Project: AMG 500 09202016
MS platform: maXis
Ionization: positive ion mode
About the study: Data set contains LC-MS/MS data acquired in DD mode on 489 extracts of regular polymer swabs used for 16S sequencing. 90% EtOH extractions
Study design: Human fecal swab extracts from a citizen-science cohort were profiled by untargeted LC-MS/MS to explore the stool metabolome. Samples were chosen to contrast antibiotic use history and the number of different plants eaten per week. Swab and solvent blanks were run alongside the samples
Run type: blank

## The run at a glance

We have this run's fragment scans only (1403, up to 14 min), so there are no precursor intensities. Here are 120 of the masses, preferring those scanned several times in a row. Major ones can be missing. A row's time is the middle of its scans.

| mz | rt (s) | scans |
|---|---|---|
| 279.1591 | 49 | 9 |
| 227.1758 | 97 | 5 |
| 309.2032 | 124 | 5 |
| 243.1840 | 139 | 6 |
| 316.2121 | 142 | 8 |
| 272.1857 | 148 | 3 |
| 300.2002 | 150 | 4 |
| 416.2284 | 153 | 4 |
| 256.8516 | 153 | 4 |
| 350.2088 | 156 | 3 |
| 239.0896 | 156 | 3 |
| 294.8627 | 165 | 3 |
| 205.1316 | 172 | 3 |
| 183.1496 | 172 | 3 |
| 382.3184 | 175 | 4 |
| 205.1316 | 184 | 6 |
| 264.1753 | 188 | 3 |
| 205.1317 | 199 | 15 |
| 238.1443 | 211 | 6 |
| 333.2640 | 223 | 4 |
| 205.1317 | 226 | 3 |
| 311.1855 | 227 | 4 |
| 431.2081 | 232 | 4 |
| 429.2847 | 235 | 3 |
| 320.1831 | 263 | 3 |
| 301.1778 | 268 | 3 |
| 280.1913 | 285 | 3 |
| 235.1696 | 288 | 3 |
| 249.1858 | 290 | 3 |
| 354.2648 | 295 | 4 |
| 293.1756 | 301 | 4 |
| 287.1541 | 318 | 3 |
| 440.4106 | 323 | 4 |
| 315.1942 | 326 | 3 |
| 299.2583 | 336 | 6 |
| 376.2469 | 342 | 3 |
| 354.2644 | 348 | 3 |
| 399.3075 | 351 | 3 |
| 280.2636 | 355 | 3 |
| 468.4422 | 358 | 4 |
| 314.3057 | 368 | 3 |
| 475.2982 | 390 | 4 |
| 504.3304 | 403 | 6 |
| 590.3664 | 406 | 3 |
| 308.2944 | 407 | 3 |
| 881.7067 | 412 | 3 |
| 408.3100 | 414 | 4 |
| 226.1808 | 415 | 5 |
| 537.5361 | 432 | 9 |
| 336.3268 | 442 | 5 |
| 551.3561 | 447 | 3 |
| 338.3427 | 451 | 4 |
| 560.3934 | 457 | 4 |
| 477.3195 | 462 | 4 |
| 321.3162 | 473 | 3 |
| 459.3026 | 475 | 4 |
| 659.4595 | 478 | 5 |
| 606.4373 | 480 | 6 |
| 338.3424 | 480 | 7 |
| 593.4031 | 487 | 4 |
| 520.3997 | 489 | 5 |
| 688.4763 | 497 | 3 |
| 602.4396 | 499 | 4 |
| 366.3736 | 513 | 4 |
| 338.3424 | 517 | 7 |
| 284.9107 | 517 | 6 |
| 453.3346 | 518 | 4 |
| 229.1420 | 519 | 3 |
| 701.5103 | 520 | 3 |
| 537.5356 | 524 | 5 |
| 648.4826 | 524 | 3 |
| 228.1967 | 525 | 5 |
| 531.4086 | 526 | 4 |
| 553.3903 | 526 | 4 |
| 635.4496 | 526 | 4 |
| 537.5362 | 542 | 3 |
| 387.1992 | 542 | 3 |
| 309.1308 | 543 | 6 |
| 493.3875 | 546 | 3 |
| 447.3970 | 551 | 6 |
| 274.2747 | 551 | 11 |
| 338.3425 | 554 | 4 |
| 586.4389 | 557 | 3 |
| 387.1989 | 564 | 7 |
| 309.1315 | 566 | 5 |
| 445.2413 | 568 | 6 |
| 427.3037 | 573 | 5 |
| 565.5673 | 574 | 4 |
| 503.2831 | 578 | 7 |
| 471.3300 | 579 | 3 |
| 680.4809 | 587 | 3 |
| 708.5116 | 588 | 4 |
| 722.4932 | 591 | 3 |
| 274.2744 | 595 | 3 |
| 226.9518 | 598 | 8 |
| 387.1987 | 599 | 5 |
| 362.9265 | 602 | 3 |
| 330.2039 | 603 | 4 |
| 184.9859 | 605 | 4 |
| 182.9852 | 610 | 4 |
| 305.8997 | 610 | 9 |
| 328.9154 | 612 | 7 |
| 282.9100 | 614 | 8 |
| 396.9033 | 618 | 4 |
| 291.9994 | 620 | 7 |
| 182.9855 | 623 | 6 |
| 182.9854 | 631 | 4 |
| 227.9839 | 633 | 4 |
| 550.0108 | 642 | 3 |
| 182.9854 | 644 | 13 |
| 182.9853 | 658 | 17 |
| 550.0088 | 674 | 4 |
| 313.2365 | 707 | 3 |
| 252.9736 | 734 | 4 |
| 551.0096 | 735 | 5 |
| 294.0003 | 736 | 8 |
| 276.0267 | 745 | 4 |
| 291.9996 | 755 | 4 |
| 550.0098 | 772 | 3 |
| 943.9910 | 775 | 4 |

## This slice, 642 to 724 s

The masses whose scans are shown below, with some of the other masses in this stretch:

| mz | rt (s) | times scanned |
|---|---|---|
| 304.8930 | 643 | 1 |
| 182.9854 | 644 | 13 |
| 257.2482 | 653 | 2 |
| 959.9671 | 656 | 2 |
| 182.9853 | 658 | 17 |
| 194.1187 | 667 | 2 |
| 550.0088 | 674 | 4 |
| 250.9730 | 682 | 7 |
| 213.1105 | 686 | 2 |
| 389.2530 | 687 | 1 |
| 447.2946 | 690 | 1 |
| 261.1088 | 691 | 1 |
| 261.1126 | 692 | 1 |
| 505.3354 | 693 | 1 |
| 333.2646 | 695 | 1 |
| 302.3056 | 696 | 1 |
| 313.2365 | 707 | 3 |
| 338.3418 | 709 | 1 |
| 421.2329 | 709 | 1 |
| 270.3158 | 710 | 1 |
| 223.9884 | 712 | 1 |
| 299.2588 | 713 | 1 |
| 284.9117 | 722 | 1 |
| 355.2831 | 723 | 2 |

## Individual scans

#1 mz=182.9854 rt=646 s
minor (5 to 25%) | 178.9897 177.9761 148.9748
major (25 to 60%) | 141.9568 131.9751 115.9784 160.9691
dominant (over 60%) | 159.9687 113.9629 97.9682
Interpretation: Likely inorganic or metal-containing ion. Estimated probability 0.80.

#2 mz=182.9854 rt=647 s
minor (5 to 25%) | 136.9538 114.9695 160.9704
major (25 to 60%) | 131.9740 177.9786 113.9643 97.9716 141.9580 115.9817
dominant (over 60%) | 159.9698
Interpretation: Likely inorganic or metal-containing ion. Estimated probability 0.80.

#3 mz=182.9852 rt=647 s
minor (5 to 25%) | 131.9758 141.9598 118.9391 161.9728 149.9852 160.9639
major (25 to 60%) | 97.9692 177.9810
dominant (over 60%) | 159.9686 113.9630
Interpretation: Likely inorganic or metal-containing ion. Estimated probability 0.80.

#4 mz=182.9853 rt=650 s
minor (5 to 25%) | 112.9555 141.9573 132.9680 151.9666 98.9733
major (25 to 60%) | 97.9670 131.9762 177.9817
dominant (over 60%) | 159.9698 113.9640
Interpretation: Likely inorganic or metal-containing ion. Estimated probability 0.80.

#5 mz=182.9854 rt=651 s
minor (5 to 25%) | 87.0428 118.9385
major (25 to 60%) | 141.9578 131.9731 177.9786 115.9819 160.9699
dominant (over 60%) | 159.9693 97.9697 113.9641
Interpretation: Likely inorganic or metal-containing ion. Estimated probability 0.80.

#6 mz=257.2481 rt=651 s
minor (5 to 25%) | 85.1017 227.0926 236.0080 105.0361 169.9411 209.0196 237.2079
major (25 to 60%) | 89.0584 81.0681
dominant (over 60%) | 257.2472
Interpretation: Ion formula probably C16H33O2+. Much of the strong signal is not assigned to this ion.

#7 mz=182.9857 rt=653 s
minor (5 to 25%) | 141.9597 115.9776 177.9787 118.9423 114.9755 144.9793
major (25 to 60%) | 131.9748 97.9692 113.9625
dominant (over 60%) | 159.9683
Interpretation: Likely inorganic or metal-containing ion. Estimated probability 0.80.

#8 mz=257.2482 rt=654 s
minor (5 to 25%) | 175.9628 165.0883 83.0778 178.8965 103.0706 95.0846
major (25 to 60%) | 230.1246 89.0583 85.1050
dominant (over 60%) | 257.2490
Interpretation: Ion formula probably C16H33O2+. This scan alone may not settle the call. Much of the strong signal is not assigned to this ion.

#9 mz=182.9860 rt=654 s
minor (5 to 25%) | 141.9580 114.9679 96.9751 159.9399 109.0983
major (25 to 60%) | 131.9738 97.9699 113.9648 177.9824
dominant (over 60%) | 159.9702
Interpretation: Likely inorganic or metal-containing ion. Estimated probability 0.80.

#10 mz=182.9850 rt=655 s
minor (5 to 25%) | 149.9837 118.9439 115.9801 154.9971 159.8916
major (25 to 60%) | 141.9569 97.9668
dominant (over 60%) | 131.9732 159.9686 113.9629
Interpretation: Likely inorganic or metal-containing ion. Estimated probability 0.80.

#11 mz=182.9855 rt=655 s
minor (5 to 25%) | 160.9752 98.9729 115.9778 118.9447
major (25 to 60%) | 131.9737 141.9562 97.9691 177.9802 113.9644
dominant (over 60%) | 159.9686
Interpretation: Likely inorganic or metal-containing ion. Estimated probability 0.80.

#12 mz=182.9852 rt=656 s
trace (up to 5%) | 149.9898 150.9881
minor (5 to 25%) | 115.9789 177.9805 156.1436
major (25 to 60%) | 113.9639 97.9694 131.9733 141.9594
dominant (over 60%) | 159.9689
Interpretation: Likely inorganic or metal-containing ion. Estimated probability 0.80.

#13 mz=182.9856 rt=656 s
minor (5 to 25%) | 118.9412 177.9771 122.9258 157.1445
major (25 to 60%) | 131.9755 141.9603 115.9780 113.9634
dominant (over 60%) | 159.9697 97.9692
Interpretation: Likely inorganic or metal-containing ion. Estimated probability 0.80.

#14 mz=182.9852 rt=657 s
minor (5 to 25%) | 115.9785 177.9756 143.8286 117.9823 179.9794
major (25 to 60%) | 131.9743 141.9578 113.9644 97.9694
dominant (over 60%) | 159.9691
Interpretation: Likely inorganic or metal-containing ion. Estimated probability 0.80.

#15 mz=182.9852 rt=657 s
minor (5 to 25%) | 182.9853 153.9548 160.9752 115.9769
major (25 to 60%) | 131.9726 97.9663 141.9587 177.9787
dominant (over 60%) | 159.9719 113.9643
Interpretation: Likely inorganic or metal-containing ion. Estimated probability 0.80.

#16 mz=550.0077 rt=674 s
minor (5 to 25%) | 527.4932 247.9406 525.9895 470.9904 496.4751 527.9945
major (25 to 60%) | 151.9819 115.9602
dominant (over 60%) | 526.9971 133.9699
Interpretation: Likely inorganic or metal-containing ion. This scan alone may not settle the call. Estimated probability 0.78.

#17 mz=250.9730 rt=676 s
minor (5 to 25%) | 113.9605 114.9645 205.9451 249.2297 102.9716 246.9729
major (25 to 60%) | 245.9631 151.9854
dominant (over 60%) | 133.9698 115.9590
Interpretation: Likely inorganic or metal-containing ion. This scan alone may not settle the call. Estimated probability 0.78.

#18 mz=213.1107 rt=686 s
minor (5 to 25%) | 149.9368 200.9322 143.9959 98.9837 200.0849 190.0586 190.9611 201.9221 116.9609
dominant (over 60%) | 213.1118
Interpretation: Ion formula probably C11H17O4+. This scan alone may not settle the call.

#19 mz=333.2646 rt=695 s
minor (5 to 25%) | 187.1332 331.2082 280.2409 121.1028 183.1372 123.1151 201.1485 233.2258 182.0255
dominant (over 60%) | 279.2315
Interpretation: Ion C18H37O5+, likely [M+H]+ of C18H36O5; structure open. This scan alone may not settle the call. Estimated probability 0.75.
Peak assignments:
  279.2315: C18H31O2+ (loss of 3 H2O)
  233.2258: C17H29+
  201.1485: C11H21O3+
  187.1332: C10H19O3+
  183.1372: C11H19O2+

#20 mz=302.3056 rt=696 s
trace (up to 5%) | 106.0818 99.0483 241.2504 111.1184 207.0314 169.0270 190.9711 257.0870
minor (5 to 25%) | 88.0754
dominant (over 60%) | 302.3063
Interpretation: Ion formula C18H40NO2+; adduct and structure open.

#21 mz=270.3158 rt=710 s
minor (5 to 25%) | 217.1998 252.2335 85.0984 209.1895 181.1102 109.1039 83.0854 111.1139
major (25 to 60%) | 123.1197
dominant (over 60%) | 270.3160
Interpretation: Ion formula probably C18H40N+.

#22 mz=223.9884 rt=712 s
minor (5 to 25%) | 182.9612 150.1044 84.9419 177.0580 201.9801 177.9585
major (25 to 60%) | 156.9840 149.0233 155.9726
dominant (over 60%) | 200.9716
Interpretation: Likely inorganic or metal-containing ion. Estimated probability 0.80.

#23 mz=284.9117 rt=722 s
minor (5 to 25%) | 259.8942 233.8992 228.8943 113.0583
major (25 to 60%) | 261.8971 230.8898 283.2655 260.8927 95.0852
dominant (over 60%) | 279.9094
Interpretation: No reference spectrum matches. No confident formula.

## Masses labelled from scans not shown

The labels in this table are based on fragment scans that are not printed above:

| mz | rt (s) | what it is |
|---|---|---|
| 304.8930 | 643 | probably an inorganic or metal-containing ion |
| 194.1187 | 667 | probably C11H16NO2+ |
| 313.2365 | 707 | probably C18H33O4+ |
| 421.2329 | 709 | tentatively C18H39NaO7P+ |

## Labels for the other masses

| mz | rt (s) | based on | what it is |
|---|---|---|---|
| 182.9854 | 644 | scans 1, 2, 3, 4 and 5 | probably an inorganic or metal-containing ion |
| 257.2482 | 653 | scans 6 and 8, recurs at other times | tentatively C16H33O2+ (the spectrum may be mixed) (perhaps background, or a peak's tail) |
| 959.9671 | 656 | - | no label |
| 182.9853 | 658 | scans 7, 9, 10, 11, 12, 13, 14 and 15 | probably an inorganic or metal-containing ion |
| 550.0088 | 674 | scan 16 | probably an inorganic or metal-containing ion |
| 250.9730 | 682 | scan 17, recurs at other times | probably an inorganic or metal-containing ion (perhaps background, or a peak's tail) |
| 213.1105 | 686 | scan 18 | tentatively C11H17O4+ |
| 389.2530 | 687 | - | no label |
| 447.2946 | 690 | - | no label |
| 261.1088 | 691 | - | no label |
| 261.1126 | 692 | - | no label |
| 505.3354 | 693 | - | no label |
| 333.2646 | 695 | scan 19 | probably C18H36O5 [M+H]+ |
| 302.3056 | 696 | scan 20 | probably C18H40NO2+ |
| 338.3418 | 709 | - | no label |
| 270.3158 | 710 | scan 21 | tentatively C18H40N+ |
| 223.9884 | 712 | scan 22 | probably an inorganic or metal-containing ion |
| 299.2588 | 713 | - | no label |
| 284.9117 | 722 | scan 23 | no label |
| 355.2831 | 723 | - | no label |